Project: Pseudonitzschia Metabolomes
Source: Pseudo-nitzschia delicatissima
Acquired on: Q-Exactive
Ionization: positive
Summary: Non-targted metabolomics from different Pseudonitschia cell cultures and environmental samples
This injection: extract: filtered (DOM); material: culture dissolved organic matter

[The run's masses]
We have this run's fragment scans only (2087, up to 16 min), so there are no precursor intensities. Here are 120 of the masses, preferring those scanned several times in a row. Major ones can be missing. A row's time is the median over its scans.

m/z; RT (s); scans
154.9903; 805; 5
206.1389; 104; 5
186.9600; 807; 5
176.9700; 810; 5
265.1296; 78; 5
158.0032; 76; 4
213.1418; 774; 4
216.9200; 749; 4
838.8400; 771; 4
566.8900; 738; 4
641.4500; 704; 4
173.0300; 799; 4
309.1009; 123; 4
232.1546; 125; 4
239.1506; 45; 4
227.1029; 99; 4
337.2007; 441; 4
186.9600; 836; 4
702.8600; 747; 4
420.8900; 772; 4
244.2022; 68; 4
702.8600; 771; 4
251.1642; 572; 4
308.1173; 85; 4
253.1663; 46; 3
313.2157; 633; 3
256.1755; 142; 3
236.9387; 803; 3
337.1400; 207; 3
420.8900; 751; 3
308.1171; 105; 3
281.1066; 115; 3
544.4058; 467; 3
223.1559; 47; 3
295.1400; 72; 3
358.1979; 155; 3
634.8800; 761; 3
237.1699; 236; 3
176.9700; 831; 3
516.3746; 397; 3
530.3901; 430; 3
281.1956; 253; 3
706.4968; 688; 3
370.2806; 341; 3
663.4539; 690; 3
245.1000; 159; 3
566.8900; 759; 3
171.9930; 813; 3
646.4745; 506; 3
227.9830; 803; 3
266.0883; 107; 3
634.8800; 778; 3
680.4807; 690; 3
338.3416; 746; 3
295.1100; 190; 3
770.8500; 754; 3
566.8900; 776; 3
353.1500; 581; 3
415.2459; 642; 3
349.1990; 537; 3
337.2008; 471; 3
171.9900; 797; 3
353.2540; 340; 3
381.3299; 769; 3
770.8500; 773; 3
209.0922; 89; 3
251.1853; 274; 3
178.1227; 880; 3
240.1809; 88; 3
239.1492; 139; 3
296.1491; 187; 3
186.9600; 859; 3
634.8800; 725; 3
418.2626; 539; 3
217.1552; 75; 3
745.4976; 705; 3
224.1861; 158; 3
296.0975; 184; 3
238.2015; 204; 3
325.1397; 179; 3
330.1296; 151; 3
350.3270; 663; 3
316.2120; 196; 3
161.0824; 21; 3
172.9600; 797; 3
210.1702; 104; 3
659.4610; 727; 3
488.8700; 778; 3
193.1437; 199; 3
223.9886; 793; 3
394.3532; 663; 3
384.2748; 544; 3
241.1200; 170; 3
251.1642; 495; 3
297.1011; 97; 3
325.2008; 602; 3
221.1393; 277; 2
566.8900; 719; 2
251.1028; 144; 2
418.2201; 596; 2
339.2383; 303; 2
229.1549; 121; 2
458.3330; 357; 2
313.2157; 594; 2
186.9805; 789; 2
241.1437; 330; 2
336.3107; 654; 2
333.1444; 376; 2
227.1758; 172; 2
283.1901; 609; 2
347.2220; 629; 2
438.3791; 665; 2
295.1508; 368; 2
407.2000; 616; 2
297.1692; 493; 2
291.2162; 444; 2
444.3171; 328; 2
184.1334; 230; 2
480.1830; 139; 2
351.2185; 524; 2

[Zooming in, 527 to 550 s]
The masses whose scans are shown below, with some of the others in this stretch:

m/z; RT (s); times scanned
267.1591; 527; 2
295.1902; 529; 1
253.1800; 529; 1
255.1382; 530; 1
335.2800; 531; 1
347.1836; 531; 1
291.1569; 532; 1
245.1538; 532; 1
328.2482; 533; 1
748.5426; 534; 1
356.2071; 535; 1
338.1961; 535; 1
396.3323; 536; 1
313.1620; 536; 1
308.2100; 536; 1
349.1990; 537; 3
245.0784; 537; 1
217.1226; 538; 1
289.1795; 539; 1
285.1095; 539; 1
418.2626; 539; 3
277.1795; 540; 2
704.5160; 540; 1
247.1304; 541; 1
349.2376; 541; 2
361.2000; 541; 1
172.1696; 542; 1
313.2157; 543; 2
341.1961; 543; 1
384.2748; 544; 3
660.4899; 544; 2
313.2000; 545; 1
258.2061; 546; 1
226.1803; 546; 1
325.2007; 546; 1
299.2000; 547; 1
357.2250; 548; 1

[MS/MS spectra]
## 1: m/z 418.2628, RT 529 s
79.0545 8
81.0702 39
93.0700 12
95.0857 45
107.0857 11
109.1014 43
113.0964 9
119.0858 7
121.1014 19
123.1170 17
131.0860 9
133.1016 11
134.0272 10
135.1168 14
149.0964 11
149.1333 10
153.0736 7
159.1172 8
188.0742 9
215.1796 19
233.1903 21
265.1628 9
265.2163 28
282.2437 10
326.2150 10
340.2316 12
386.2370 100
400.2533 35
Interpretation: Likely formula C21H39NO5S ([M+H]+, ion C21H40NO5S+). (p = 0.98).
Fragment ions: 400.2533 C21H38NO4S+ loss of H2O | 386.2370 C20H36NO4S+ loss of CH4O | 340.2316 C19H34NO2S+ loss of C2H6O3 | 326.2150 C18H32NO2S+ loss of C3H8O3 | 282.2437 C17H32NO2+ loss of C4H8O3S | 265.2163 C17H29O2+ loss of C4H11NO3S | 233.1903 C16H25O+ | 215.1796 C16H23+ | 188.0742 C8H14NO2S+ | 159.1172 C12H15+ | 153.0736 C9H13S+ | 149.1333 C11H17+ | 149.0964 C10H13O+ | 135.1168 C10H15+ | 134.0272 C4H8NO2S+ | 133.1016 C10H13+ | 131.0860 C10H11+ | 123.1170 C9H15+ | 121.1014 C9H13+ | 119.0858 C9H11+ | 113.0964 C7H13O+ | 109.1014 C8H13+ | 107.0857 C8H11+ | 95.0857 C7H11+ | 93.0700 C7H9+ | 81.0702 C6H9+ | 79.0545 C6H7+

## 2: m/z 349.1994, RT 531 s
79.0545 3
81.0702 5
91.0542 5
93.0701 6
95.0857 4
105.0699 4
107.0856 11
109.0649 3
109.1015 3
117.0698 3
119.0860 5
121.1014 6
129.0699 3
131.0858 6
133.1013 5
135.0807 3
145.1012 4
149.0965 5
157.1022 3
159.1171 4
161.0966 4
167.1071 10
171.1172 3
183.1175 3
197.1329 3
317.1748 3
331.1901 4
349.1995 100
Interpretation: Level 3: related to the [M+H]+ ion of 7-ethenyl-1,4a,7-trimethyl-6-oxo-2,3,4,8,8a,9,10,10a-octahydrophenanthrene-1-carboxylic acid, C=CC1(C)CC2=C(CC1=O)C1(C)CCCC(C)(C(=O)O)C1CC2, with +O2 (+31.9898 Da). 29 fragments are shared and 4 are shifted. So [M+H]+ of C20H28O5. The scaffold is a hypothesis.
Fragment ions: 349.1995 C20H29O5+ (precursor) | 331.1901 C20H27O4+ loss of H2O | 197.1329 C15H17+ loss of C5H12O5 | 183.1175 C14H15+ loss of C6H14O5 | 171.1172 C13H15+ loss of C7H14O5 | 167.1071 C10H15O2+ loss of C10H14O3 | 159.1171 C12H15+ loss of C8H14O5 | 157.1022 C12H13+ loss of C8H16O5 | 149.0965 C10H13O+ | 145.1012 C11H13+ | 135.0807 C9H11O+ | 133.1013 C10H13+ | 131.0858 C10H11+ | 129.0699 C10H9+ | 121.1014 C9H13+ | 119.0860 C9H11+ | 117.0698 C9H9+ | 109.1015 C8H13+ | 109.0649 C7H9O+ | 107.0856 C8H11+ | 105.0699 C8H9+ | 95.0857 C7H11+ | 93.0701 C7H9+ | 91.0542 C7H7+ | 81.0702 C6H9+ | 79.0545 C6H7+

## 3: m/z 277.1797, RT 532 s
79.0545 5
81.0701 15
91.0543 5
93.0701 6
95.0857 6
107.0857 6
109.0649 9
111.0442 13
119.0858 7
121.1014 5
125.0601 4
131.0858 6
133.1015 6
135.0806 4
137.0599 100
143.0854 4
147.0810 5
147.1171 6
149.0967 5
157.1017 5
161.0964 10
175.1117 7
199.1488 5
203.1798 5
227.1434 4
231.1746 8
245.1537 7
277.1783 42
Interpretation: The ion is C17H25O3+. (p = 1.00).
Fragment ions: 277.1783 C17H25O3+ (precursor) | 245.1537 C16H21O2+ loss of CH4O | 231.1746 C16H23O+ loss of CH2O2 | 227.1434 C16H19O+ | 203.1798 C15H23+ loss of C2H2O3 | 199.1488 C15H19+ loss of C2H6O3 | 175.1117 C12H15O+ loss of C5H10O2 | 161.0964 C11H13O+ loss of C6H12O2 | 157.1017 C12H13+ loss of C5H12O3 | 149.0967 C10H13O+ loss of C7H12O2 | 147.1171 C11H15+ loss of C6H10O3 | 147.0810 C10H11O+ loss of C7H14O2 | 143.0854 C11H11+ loss of C6H14O3 | 137.0599 C8H9O2+ loss of C9H16O | 135.0806 C9H11O+ loss of C8H14O2 | 133.1015 C10H13+ loss of C7H12O3 | 131.0858 C10H11+ loss of C7H14O3 | 125.0601 C7H9O2+ loss of C10H16O | 121.1014 C9H13+ loss of C8H12O3 | 119.0858 C9H11+ loss of C8H14O3 | 111.0442 C6H7O2+ loss of C11H18O | 109.0649 C7H9O+ loss of C10H16O2 | 107.0857 C8H11+ loss of C9H14O3 | 95.0857 C7H11+ loss of C10H14O3 | 93.0701 C7H9+ loss of C10H16O3 | 91.0543 C7H7+ loss of C10H18O3 | 81.0701 C6H9+ loss of C11H16O3 | 79.0545 C6H7+ loss of C11H18O3

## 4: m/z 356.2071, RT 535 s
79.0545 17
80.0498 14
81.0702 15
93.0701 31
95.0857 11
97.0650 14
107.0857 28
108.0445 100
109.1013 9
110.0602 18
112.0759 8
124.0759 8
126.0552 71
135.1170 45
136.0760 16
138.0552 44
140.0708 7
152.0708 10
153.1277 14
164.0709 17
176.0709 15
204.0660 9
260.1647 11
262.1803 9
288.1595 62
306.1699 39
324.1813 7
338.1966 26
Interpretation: The ion is C18H30NO6+. (p = 1.00).
Fragment ions: 338.1966 C18H28NO5+ loss of H2O | 324.1813 C17H26NO5+ loss of CH4O | 306.1699 C17H24NO4+ | 288.1595 C17H22NO3+ | 262.1803 C16H24NO2+ loss of C2H6O4 | 260.1647 C16H22NO2+ | 176.0709 C10H10NO2+ | 164.0709 C9H10NO2+ loss of C9H20O4 | 153.1277 C10H17O+ | 152.0708 C8H10NO2+ | 140.0708 C7H10NO2+ | 138.0552 C7H8NO2+ | 136.0760 C8H10NO+ | 135.1170 C10H15+ | 126.0552 C6H8NO2+ | 124.0759 C7H10NO+ | 112.0759 C6H10NO+ | 110.0602 C6H8NO+ | 109.1013 C8H13+ | 108.0445 C6H6NO+ | 107.0857 C8H11+ | 97.0650 C6H9O+ | 95.0857 C7H11+ | 93.0701 C7H9+ | 81.0702 C6H9+ | 80.0498 C5H6N+ | 79.0545 C6H7+

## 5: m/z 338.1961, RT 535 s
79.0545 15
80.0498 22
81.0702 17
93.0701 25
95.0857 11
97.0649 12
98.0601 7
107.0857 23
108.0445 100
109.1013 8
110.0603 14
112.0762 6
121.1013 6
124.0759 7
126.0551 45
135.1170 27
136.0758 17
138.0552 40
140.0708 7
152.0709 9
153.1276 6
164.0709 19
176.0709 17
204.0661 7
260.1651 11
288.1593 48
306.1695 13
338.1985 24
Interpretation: The ion is C18H28NO5+. (p = 1.00).
Fragment ions: 338.1985 C18H28NO5+ (precursor) | 306.1695 C17H24NO4+ loss of CH4O | 288.1593 C17H22NO3+ | 260.1651 C16H22NO2+ loss of C2H6O3 | 176.0709 C10H10NO2+ loss of C8H18O3 | 164.0709 C9H10NO2+ loss of C9H18O3 | 153.1276 C10H17O+ loss of C8H11NO4 | 152.0709 C8H10NO2+ loss of C10H18O3 | 140.0708 C7H10NO2+ loss of C11H18O3 | 138.0552 C7H8NO2+ | 136.0758 C8H10NO+ | 135.1170 C10H15+ | 126.0551 C6H8NO2+ | 124.0759 C7H10NO+ | 121.1013 C9H13+ | 112.0762 C6H10NO+ | 110.0603 C6H8NO+ | 109.1013 C8H13+ | 108.0445 C6H6NO+ | 107.0857 C8H11+ | 98.0601 C5H8NO+ | 97.0649 C6H9O+ | 95.0857 C7H11+ | 93.0701 C7H9+ | 81.0702 C6H9+ | 80.0498 C5H6N+ | 79.0545 C6H7+

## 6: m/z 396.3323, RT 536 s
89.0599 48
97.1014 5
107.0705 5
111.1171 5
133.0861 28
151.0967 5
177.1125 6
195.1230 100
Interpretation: Likely formula C20H42O6 ([M+NH4]+, ion C20H46NO6+). (p = 0.96).
Possible structures for C20H42O6 [M+NH4]+ (probability): 0.23 CCCCCCCCCCC(O)COCCOCCOCCOCCO | 0.06 OCCCCCCCCCCCCOCCOCCOCCOCCO | 0.71 other
Fragment ions: 195.1230 C8H19O5+ | 177.1125 C8H17O4+ | 151.0967 C6H15O4+ | 133.0861 C6H13O3+ | 111.1171 C8H15+ | 107.0705 C4H11O3+ | 97.1014 C7H13+ | 89.0599 C4H9O2+

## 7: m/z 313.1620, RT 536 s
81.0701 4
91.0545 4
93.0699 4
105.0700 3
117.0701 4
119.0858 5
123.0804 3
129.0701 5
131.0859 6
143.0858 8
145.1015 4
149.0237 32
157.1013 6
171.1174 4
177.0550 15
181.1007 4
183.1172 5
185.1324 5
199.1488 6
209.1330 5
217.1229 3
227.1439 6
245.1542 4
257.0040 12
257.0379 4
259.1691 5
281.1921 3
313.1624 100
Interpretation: By mass alone: 171.1174 C13H15+, 157.1013 C12H13+, 145.1015 C11H13+, 143.0858 C11H11+, 131.0859 C10H11+, 129.0701 C10H9+, 123.0804 C8H11O+, 119.0858 C9H11+, 117.0701 C9H9+, 105.0700 C8H9+, 93.0699 C7H9+, 91.0545 C7H7+, 81.0701 C6H9+.

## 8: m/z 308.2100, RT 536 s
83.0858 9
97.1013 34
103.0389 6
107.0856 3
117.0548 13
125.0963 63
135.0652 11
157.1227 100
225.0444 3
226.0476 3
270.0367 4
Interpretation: By mass alone: 157.1227 C9H17O2+, 103.0389 C4H7O3+, 97.1013 C7H13+, 83.0858 C6H11+.

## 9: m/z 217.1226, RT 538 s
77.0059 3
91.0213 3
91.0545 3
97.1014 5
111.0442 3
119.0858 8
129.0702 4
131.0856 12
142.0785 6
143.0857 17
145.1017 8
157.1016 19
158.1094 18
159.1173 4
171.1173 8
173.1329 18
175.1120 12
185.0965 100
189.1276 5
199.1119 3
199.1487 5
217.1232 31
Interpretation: The ion is C14H17O2+. (p = 1.00).
Fragment ions: 217.1232 C14H17O2+ (precursor) | 189.1276 C13H17O+ loss of CO | 185.0965 C13H13O+ loss of CH4O | 175.1120 C12H15O+ loss of C2H2O | 173.1329 C13H17+ loss of CO2 | 171.1173 C13H15+ loss of CH2O2 | 159.1173 C12H15+ loss of C2H2O2 | 158.1094 C12H14+• | 157.1016 C12H13+ loss of C2H4O2 | 145.1017 C11H13+ loss of C3H4O2 | 143.0857 C11H11+ loss of C3H6O2 | 131.0856 C10H11+ loss of C4H6O2 | 129.0702 C10H9+ loss of C4H8O2 | 119.0858 C9H11+ loss of C5H6O2 | 97.1014 C7H13+ loss of C7H4O2

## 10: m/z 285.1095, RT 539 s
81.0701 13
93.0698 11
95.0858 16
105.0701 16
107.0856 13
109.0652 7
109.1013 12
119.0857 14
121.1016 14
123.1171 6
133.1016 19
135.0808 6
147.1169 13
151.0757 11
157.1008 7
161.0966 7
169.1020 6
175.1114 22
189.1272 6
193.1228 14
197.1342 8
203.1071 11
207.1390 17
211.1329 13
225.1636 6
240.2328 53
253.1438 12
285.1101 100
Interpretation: Ion formula probably C15H18NaO4+. Another ion of the same compound would help confirm this. (p = 0.87).
Fragment ions: 285.1101 C15H18NaO4+ (precursor) | 203.1071 C13H15O2+ loss of C2H3NaO2 | 193.1228 C12H17O2+ loss of C3HNaO2 | 189.1272 C13H17O+ loss of C2HNaO3 | 175.1114 C12H15O+ loss of C3H3NaO3 | 169.1020 C13H13+ loss of C2H5NaO4 | 161.0966 C11H13O+ loss of C4H5NaO3 | 157.1008 C12H13+ loss of C3H5NaO4 | 151.0757 C9H11O2+ loss of C6H7NaO2 | 147.1169 C11H15+ loss of C4H3NaO4 | 135.0808 C9H11O+ loss of C6H7NaO3 | 133.1016 C10H13+ loss of C5H5NaO4 | 123.1171 C9H15+ loss of C6H3NaO4 | 121.1016 C9H13+ loss of C6H5NaO4 | 119.0857 C9H11+ loss of C6H7NaO4 | 109.1013 C8H13+ loss of C7H5NaO4 | 109.0652 C7H9O+ loss of C8H9NaO3 | 107.0856 C8H11+ loss of C7H7NaO4 | 105.0701 C8H9+ loss of C7H9NaO4 | 95.0858 C7H11+ loss of C8H7NaO4 | 93.0698 C7H9+ loss of C8H9NaO4 | 81.0701 C6H9+

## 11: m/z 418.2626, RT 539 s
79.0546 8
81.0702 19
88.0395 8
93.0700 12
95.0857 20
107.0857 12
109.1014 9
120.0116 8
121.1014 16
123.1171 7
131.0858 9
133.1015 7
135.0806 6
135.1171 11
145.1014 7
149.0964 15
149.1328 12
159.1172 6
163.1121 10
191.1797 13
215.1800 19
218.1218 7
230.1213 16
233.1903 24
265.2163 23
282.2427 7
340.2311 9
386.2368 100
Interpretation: Likely formula C21H39NO5S ([M+H]+, ion C21H40NO5S+). (p = 0.97).
Fragment ions: 386.2368 C20H36NO4S+ loss of CH4O | 340.2311 C19H34NO2S+ loss of C2H6O3 | 282.2427 C17H32NO2+ loss of C4H8O3S | 265.2163 C17H29O2+ loss of C4H11NO3S | 233.1903 C16H25O+ | 230.1213 C11H20NO2S+ loss of C10H20O3 | 218.1218 C10H20NO2S+ | 215.1800 C16H23+ | 191.1797 C14H23+ | 163.1121 C11H15O+ | 159.1172 C12H15+ | 149.1328 C11H17+ | 149.0964 C10H13O+ | 145.1014 C11H13+ | 135.1171 C10H15+ | 135.0806 C9H11O+ | 133.1015 C10H13+ | 131.0858 C10H11+ | 123.1171 C9H15+ | 121.1014 C9H13+ | 120.0116 C3H6NO2S+ | 109.1014 C8H13+ | 107.0857 C8H11+ | 95.0857 C7H11+ | 93.0700 C7H9+ | 88.0395 C3H6NO2+ | 81.0702 C6H9+ | 79.0546 C6H7+

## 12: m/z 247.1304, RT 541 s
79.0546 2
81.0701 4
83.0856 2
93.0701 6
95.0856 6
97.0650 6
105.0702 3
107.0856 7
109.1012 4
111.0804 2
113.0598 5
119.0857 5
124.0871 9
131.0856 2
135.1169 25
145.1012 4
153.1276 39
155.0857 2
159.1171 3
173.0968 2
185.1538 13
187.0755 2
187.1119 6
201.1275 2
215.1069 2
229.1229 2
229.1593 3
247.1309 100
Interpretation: Likely formula C13H20O3 ([M+Na]+, ion C13H20NaO3+). Another ion of the same compound would help confirm this. (p = 0.93).
Fragment ions: 247.1309 C13H20NaO3+ (precursor) | 187.1119 C13H15O+ | 173.0968 C12H13O+ | 159.1171 C12H15+ | 155.0857 C12H11+ | 153.1276 C10H17O+ loss of C3H3NaO2 | 145.1012 C11H13+ | 135.1169 C10H15+ loss of C3H5NaO3 | 131.0856 C10H11+ | 119.0857 C9H11+ loss of C4H9NaO3 | 113.0598 C6H9O2+ loss of C7H11NaO | 111.0804 C7H11O+ loss of C6H9NaO2 | 109.1012 C8H13+ loss of C5H7NaO3 | 107.0856 C8H11+ loss of C5H9NaO3 | 105.0702 C8H9+ loss of C5H11NaO3 | 97.0650 C6H9O+ loss of C7H11NaO2 | 95.0856 C7H11+ loss of C6H9NaO3 | 93.0701 C7H9+ loss of C6H11NaO3 | 83.0856 C6H11+ loss of C7H9NaO3 | 81.0701 C6H9+ loss of C7H11NaO3 | 79.0546 C6H7+ loss of C7H13NaO3

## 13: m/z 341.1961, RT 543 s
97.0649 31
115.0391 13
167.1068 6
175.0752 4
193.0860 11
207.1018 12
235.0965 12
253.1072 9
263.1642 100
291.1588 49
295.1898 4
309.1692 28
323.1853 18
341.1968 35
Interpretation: The ion is C18H29O6+. (p = 0.99).
Fragment ions: 341.1968 C18H29O6+ (precursor) | 323.1853 C18H27O5+ loss of H2O | 309.1692 C17H25O5+ loss of CH4O | 295.1898 C17H27O4+ loss of CH2O2 | 291.1588 C17H23O4+ | 263.1642 C16H23O3+ loss of C2H6O3 | 253.1072 C13H17O5+ loss of C5H12O | 207.1018 C12H15O3+ loss of C6H14O3 | 193.0860 C11H13O3+ loss of C7H16O3 | 175.0752 C11H11O2+ | 167.1068 C10H15O2+ loss of C8H14O4 | 115.0391 C5H7O3+ | 97.0649 C6H9O+

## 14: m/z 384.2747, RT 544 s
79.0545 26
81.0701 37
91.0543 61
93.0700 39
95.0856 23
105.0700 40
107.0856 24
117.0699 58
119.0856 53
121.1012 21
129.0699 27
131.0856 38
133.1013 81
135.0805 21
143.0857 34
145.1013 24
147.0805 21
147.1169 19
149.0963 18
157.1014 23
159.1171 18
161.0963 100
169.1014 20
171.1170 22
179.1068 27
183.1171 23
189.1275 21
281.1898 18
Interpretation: Likely formula C21H34O5 ([M+NH4]+, ion C21H38NO5+). (p = 0.96).
Fragment ions: 281.1898 C20H25O+ | 189.1275 C13H17O+ | 183.1171 C14H15+ | 179.1068 C11H15O2+ | 171.1170 C13H15+ | 169.1014 C13H13+ | 161.0963 C11H13O+ | 159.1171 C12H15+ | 157.1014 C12H13+ | 149.0963 C10H13O+ | 147.1169 C11H15+ | 147.0805 C10H11O+ | 145.1013 C11H13+ | 143.0857 C11H11+ | 135.0805 C9H11O+ | 133.1013 C10H13+ | 131.0856 C10H11+ | 129.0699 C10H9+ | 121.1012 C9H13+ | 119.0856 C9H11+ | 117.0699 C9H9+ | 107.0856 C8H11+ | 105.0700 C8H9+ | 95.0856 C7H11+ | 93.0700 C7H9+ | 91.0543 C7H7+ | 81.0701 C6H9+ | 79.0545 C6H7+

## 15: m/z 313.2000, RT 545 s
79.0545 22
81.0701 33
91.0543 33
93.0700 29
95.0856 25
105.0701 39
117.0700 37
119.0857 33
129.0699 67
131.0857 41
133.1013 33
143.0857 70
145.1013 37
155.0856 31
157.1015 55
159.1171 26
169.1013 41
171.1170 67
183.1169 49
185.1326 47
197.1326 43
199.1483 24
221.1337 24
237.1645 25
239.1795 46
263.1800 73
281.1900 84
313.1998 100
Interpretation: Ion formula probably C17H29O5+. A better scan would help confirm this. (p = 0.68).
Fragment ions: 313.1998 C17H29O5+ (precursor) | 199.1483 C15H19+ | 197.1326 C15H17+ | 185.1326 C14H17+ | 183.1169 C14H15+ | 171.1170 C13H15+ | 169.1013 C13H13+ | 159.1171 C12H15+ | 157.1015 C12H13+ | 155.0856 C12H11+ | 145.1013 C11H13+ | 143.0857 C11H11+ | 133.1013 C10H13+ loss of C7H16O5 | 131.0857 C10H11+ | 129.0699 C10H9+ | 119.0857 C9H11+ loss of C8H18O5 | 117.0700 C9H9+ | 105.0701 C8H9+ | 95.0856 C7H11+ | 93.0700 C7H9+ | 91.0543 C7H7+ | 81.0701 C6H9+ | 79.0545 C6H7+

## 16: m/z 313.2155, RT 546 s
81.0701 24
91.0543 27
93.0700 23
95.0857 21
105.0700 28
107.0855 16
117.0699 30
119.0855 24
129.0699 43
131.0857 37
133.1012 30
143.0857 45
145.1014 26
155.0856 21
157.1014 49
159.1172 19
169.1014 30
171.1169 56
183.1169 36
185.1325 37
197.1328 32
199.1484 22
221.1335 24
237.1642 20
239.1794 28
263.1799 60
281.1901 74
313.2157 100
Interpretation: The ion is C21H29O2+. (p = 1.00).
Fragment ions: 313.2157 C21H29O2+ (precursor) | 281.1901 C20H25O+ loss of CH4O | 263.1799 C20H23+ | 239.1794 C18H23+ loss of C3H6O2 | 237.1642 C18H21+ loss of C3H8O2 | 199.1484 C15H19+ loss of C6H10O2 | 197.1328 C15H17+ loss of C6H12O2 | 185.1325 C14H17+ loss of C7H12O2 | 183.1169 C14H15+ loss of C7H14O2 | 171.1169 C13H15+ loss of C8H14O2 | 169.1014 C13H13+ loss of C8H16O2 | 159.1172 C12H15+ loss of C9H14O2 | 157.1014 C12H13+ loss of C9H16O2 | 155.0856 C12H11+ loss of C9H18O2 | 145.1014 C11H13+ loss of C10H16O2 | 143.0857 C11H11+ loss of C10H18O2 | 133.1012 C10H13+ loss of C11H16O2 | 131.0857 C10H11+ loss of C11H18O2 | 129.0699 C10H9+ loss of C11H20O2 | 119.0855 C9H11+ loss of C12H18O2 | 117.0699 C9H9+ loss of C12H20O2 | 107.0855 C8H11+ | 105.0700 C8H9+ | 95.0857 C7H11+ | 93.0700 C7H9+ | 91.0543 C7H7+ | 81.0701 C6H9+

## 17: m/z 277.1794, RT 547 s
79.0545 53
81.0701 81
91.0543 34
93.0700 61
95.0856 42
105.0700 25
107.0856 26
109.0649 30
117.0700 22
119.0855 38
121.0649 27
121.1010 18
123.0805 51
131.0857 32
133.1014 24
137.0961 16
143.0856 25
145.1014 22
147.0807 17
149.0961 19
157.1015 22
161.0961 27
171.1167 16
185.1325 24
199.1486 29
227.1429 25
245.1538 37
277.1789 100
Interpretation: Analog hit: 8-[3-oxo-2-[(E)-pent-2-enyl]cyclopenten-1-yl]octanoic acid | CCC=CCC1=C(CCCCCCCC(=O)O)CCC1=O | [M+H]+ | delta -16.0313 | -CH4. (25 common, 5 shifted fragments) Formula C17H24O3, [M+H]+. The link is tentative.
Fragment ions: 277.1789 C17H25O3+ (precursor) | 161.0961 C11H13O+ loss of C6H12O2 | 157.1015 C12H13+ loss of C5H12O3 | 149.0961 C10H13O+ loss of C7H12O2 | 147.0807 C10H11O+ loss of C7H14O2 | 145.1014 C11H13+ loss of C6H12O3 | 143.0856 C11H11+ loss of C6H14O3 | 137.0961 C9H13O+ loss of C8H12O2 | 133.1014 C10H13+ loss of C7H12O3 | 131.0857 C10H11+ loss of C7H14O3 | 123.0805 C8H11O+ loss of C9H14O2 | 121.1010 C9H13+ loss of C8H12O3 | 121.0649 C8H9O+ loss of C9H16O2 | 119.0855 C9H11+ loss of C8H14O3 | 117.0700 C9H9+ loss of C8H16O3 | 109.0649 C7H9O+ loss of C10H16O2 | 107.0856 C8H11+ loss of C9H14O3 | 105.0700 C8H9+ loss of C9H16O3 | 95.0856 C7H11+ loss of C10H14O3 | 93.0700 C7H9+ loss of C10H16O3 | 91.0543 C7H7+ loss of C10H18O3 | 81.0701 C6H9+ loss of C11H16O3 | 79.0545 C6H7+ loss of C11H18O3

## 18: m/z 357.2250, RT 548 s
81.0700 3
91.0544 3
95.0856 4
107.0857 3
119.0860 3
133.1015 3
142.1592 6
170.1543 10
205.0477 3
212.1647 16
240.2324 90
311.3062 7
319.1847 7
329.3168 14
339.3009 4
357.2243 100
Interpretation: By mass alone: 170.1543 C10H20NO+, 142.1592 C9H20N+.

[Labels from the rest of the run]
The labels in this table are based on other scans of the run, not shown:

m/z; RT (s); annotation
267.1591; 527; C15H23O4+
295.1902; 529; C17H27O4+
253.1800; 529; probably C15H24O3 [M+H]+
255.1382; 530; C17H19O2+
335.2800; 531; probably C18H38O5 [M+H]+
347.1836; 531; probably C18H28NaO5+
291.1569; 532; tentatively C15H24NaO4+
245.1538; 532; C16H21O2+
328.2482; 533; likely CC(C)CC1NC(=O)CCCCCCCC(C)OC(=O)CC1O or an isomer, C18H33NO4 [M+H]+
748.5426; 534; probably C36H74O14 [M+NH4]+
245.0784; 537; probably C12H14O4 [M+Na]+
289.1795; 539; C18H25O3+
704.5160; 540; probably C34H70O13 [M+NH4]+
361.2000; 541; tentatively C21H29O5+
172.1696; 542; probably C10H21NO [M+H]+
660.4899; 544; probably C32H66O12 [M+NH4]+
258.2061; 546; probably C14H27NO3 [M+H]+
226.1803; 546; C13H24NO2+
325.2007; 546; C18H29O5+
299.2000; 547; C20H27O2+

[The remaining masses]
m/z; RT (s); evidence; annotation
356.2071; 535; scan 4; C18H30NO6+
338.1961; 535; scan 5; C18H28NO5+
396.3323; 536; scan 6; probably C20H42O6 [M+NH4]+
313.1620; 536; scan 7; unknown
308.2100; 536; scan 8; unknown
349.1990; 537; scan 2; probably C20H28O5 [M+H]+
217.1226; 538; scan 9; C14H17O2+
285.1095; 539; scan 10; tentatively C15H18NaO4+
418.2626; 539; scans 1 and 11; probably C21H39NO5S [M+H]+
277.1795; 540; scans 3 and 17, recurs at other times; probably C17H24O3 [M+H]+ (perhaps background, or a peak's tail)
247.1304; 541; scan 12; probably C13H20O3 [M+Na]+
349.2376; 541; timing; probably [M+H-H2O]+ of the molecule that gives 384.2748 (C21H34O5)
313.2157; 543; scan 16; C21H29O2+
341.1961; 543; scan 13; C18H29O6+
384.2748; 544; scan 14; probably C21H34O5 [M+NH4]+
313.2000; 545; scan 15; tentatively C17H29O5+
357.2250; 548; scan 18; unknown

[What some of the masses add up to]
- At 544 s, 2 masses probably come from one molecule, C21H34O5: 384.2748 [M+NH4]+ and 349.2376 [M+H-H2O]+.